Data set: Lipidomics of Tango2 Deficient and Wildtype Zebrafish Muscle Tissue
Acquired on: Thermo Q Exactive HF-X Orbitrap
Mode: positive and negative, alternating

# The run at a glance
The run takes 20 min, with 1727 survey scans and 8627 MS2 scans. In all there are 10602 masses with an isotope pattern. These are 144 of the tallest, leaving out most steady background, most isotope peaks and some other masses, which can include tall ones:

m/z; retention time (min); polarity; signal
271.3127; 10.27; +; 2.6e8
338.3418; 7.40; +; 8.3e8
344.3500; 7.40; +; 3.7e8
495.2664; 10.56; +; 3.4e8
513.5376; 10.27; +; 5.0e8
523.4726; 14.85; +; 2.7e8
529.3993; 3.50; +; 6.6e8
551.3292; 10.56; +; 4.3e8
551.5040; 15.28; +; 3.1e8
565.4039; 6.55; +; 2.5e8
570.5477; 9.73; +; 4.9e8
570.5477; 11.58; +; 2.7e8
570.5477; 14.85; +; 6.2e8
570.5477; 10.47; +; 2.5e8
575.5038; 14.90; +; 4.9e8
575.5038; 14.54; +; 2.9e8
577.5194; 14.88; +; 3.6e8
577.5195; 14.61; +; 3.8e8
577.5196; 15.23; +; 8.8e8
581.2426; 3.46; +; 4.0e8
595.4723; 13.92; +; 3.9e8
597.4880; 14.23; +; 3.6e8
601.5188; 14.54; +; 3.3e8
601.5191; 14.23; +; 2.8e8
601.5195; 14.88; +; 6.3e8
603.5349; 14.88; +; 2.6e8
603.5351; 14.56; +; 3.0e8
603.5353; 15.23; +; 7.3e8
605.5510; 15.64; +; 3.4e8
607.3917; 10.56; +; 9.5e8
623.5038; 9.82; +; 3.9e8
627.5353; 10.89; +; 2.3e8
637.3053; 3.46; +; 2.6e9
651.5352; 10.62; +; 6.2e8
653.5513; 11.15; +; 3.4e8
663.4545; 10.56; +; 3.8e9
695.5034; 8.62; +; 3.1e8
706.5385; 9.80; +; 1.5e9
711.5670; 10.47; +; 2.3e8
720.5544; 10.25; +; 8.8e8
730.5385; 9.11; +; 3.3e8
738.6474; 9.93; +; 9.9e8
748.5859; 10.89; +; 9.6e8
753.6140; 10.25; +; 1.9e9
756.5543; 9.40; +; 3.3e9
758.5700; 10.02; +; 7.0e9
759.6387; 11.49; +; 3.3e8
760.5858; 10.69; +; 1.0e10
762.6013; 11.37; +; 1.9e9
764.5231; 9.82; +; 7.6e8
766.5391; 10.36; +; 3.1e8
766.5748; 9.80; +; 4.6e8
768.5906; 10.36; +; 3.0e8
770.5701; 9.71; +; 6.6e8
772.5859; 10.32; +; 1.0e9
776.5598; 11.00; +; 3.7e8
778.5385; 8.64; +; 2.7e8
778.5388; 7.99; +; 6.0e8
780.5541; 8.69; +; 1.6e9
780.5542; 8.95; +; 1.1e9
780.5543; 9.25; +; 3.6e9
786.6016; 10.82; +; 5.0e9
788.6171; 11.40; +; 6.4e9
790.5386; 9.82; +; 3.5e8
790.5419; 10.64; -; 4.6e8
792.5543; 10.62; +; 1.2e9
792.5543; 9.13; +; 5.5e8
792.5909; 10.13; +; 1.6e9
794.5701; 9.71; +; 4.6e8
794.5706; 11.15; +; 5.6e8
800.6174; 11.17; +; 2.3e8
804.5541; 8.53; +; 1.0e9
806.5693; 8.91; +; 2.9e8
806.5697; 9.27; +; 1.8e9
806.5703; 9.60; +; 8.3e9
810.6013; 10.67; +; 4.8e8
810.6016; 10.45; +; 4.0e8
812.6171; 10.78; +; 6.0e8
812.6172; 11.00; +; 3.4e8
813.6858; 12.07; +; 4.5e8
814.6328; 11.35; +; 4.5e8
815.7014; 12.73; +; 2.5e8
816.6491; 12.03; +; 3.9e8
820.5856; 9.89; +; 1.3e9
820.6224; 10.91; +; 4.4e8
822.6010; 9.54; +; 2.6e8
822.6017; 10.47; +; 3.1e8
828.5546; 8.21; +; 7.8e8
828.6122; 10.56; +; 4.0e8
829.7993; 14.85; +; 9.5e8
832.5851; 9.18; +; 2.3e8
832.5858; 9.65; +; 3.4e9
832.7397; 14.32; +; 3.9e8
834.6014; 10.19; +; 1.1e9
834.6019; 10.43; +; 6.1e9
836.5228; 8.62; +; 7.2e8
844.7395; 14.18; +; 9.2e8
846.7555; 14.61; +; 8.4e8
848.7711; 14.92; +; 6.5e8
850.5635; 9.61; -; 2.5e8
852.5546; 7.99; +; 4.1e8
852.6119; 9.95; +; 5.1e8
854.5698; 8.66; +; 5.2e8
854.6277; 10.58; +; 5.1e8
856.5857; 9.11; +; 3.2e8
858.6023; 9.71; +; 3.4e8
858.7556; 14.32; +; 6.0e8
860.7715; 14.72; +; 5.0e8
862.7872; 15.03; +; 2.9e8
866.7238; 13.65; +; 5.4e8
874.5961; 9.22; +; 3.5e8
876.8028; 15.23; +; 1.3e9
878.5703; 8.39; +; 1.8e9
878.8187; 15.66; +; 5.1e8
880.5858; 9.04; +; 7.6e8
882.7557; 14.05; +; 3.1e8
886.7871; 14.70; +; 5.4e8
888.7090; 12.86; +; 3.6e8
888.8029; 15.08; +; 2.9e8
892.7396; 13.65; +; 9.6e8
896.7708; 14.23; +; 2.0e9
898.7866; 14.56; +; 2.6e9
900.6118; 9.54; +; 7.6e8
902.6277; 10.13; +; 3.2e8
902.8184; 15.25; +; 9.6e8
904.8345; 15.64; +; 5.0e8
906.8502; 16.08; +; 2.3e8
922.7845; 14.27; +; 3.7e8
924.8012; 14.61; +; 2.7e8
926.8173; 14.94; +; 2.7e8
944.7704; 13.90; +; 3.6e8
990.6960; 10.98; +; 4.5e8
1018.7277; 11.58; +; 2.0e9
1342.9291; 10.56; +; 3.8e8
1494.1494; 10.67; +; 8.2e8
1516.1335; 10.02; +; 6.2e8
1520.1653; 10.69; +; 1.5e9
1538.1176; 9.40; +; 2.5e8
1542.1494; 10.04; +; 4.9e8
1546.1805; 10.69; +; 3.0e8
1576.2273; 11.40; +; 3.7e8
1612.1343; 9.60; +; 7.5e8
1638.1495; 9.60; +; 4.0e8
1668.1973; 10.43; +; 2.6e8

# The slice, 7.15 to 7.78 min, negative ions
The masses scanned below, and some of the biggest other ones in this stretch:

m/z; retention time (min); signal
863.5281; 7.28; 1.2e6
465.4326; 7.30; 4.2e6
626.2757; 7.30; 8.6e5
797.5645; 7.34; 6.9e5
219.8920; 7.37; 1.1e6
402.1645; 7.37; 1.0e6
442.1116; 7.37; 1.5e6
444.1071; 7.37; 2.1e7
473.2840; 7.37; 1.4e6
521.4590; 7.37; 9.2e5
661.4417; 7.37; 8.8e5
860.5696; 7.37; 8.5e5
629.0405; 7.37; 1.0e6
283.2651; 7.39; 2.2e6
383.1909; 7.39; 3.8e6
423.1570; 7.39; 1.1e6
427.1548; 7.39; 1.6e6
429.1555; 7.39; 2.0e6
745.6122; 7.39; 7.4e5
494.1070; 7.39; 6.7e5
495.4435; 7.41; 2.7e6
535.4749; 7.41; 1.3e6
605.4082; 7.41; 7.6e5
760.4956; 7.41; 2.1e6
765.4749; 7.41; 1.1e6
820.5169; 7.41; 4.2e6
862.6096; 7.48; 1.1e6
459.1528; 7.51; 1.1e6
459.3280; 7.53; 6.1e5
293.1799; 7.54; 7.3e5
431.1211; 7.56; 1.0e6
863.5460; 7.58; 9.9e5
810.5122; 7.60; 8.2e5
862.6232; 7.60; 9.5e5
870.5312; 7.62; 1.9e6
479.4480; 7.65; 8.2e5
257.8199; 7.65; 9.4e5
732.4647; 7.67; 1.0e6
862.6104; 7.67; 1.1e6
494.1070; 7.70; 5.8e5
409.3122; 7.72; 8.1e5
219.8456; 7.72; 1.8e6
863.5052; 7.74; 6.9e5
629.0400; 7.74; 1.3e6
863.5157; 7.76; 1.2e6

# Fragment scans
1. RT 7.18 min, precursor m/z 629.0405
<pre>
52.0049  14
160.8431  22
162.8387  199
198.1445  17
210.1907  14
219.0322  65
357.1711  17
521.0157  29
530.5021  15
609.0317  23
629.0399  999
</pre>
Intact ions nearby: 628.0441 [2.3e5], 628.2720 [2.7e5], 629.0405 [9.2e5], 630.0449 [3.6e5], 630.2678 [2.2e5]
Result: Reads as inorganic or metal-containing ion. (p = 0.80)

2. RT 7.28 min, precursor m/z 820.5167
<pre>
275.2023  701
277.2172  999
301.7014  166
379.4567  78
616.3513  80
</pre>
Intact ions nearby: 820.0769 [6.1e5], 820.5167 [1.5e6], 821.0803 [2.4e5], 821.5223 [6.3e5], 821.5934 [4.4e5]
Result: Likely the lipid PC 36:7 (C44H74NO8P, [M+HCOO]-). (p = 0.81).
Peaks: 275.2023 C18H27O2-; 277.2172 C18H29O2-

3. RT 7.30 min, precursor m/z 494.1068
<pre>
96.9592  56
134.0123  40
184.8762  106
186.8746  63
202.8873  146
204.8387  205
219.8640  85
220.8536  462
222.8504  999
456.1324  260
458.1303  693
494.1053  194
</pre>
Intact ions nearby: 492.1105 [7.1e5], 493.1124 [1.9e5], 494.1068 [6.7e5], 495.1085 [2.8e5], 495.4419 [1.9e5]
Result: Reads as inorganic or metal-containing ion. (p = 0.80)

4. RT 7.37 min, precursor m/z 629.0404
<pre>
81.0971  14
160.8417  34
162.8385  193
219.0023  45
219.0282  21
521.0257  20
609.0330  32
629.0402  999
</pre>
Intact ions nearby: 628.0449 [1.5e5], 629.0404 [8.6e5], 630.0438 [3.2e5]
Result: Reads as inorganic or metal-containing ion. (p = 0.80)

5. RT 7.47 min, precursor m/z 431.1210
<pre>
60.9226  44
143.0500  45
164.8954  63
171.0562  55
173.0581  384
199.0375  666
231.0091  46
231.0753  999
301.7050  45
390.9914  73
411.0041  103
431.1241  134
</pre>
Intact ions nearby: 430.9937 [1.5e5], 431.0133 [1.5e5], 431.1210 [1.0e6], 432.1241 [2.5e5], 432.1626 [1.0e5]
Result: Ranked ion formulas (unconfirmed): C19H19N4O8- 0.31. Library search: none.

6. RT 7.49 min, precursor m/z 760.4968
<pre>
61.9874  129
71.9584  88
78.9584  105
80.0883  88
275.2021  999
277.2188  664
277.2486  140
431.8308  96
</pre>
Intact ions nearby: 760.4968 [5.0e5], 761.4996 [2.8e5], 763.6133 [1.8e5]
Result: Tentative composition C43H71NO8P-. Another ion of the same compound would help confirm this. (p = 0.72).
Peaks: 275.2021 C18H27O2-; 277.2188 C18H29O2-

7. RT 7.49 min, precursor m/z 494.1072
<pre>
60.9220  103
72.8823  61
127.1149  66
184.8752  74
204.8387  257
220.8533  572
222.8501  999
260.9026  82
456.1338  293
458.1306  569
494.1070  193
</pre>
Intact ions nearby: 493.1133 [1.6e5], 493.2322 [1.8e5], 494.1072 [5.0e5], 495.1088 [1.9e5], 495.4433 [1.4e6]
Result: Reads as inorganic or metal-containing ion. (p = 0.80)

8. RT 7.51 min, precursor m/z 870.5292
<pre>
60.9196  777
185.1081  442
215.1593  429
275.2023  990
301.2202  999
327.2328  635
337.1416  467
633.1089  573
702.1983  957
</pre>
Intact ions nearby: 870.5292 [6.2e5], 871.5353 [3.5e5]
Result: Likely the lipid PC 40:10 (C48H76NO8P, [M+HCOO]-). Much of the strong signal is not assigned to this ion.

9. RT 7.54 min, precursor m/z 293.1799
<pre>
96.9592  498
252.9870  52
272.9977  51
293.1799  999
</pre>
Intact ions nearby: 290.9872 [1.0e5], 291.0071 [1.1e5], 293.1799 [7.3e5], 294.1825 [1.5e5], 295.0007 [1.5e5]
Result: Likely formula C14H30O4S ([M-H]-, ion C14H29O4S-).

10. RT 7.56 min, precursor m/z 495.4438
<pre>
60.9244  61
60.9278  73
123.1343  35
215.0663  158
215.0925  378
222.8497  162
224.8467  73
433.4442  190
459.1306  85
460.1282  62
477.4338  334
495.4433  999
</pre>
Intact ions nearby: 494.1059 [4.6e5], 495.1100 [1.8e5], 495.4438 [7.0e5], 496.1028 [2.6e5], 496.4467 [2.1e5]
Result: Tentative composition C31H59O4-.

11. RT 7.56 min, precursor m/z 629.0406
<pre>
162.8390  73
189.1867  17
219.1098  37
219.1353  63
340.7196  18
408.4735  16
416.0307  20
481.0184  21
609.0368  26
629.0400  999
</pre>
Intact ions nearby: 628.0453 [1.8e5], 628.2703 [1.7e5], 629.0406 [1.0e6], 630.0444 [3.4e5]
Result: Reads as inorganic or metal-containing ion. This scan alone may not settle the call. (p = 0.78)

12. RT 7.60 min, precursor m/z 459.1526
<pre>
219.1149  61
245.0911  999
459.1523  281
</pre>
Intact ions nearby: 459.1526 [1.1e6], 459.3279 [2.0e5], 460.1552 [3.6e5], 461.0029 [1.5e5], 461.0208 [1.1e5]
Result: Ranked ion formulas (unconfirmed): C21H23N4O8- 0.32. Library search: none.

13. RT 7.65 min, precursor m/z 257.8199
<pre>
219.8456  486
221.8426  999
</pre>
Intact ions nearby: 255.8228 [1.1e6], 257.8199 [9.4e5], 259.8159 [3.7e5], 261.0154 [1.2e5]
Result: Reads as inorganic or metal-containing ion. (p = 0.80)

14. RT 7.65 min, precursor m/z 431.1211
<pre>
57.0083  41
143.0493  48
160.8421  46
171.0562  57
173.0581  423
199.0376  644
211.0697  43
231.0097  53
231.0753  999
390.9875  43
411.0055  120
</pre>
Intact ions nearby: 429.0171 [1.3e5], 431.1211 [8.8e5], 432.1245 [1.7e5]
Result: Ranked ion formulas (unconfirmed): C19H19N4O8- 0.57. The first would be C19H20N4O8 as [M-H]-. If C19H19N4O8-: assigned ions: 231.0753 C7H11N4O5-, 211.0697 C4H11N4O6-, 199.0376 C7H7N2O5-, 173.0581 C6H9N2O4-, 171.0562 C10H7N2O-. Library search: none.

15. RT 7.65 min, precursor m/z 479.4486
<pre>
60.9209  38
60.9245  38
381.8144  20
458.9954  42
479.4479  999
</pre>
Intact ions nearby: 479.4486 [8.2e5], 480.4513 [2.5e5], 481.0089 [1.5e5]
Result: Tentative composition C31H59O3-. This scan alone may not settle the call.

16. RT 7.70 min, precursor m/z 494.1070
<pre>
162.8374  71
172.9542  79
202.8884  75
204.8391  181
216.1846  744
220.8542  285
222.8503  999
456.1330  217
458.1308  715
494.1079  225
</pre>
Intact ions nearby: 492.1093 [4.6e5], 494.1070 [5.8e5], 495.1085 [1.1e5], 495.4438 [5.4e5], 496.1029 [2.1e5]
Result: Reads as inorganic or metal-containing ion. (p = 0.80)

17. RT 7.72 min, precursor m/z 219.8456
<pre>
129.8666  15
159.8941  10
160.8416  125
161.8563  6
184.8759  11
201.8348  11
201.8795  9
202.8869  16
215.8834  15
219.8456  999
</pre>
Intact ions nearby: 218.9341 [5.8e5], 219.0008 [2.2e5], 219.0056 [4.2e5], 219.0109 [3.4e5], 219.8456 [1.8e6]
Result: Reads as inorganic or metal-containing ion. (p = 0.80)

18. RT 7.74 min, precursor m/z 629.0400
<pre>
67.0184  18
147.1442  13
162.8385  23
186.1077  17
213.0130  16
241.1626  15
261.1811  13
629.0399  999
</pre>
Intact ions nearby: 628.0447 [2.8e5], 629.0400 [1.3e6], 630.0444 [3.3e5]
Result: Reads as inorganic or metal-containing ion. This scan alone may not settle the call. (p = 0.78)

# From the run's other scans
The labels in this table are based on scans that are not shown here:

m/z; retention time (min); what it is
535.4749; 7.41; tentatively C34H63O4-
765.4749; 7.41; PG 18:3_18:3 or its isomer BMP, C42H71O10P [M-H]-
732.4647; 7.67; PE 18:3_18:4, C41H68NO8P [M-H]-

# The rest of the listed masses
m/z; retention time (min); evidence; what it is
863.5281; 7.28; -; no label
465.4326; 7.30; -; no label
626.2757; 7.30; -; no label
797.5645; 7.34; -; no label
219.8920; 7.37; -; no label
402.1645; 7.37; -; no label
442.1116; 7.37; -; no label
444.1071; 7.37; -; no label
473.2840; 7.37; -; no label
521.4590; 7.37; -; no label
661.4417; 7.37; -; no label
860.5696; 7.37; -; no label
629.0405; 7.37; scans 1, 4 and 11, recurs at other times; probably an inorganic or metal-containing ion (perhaps background, or a peak's tail)
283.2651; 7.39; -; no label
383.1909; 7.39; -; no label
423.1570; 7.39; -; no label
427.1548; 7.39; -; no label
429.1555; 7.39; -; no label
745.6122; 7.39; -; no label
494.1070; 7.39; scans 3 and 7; probably an inorganic or metal-containing ion
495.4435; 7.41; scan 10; tentatively C31H59O4-
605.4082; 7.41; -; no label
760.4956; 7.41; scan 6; tentatively C43H71NO8P-
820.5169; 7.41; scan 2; likely PC 36:7, C44H74NO8P [M+HCOO]-
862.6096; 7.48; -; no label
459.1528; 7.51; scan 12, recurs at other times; no label (perhaps background, or a peak's tail)
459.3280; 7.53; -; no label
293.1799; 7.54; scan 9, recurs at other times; probably C14H30O4S [M-H]- (perhaps background, or a peak's tail)
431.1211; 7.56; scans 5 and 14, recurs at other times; no label (perhaps background, or a peak's tail)
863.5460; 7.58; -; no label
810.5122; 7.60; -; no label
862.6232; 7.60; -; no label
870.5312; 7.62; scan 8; likely PC 40:10, C48H76NO8P [M+HCOO]- (the spectrum may be mixed)
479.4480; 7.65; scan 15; tentatively C31H59O3-
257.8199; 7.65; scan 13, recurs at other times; probably an inorganic or metal-containing ion (perhaps background, or a peak's tail)
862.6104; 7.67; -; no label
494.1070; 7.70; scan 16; probably an inorganic or metal-containing ion
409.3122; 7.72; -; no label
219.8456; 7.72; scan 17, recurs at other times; probably an inorganic or metal-containing ion (perhaps background, or a peak's tail)
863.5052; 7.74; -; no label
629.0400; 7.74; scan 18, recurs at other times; probably an inorganic or metal-containing ion (perhaps background, or a peak's tail)
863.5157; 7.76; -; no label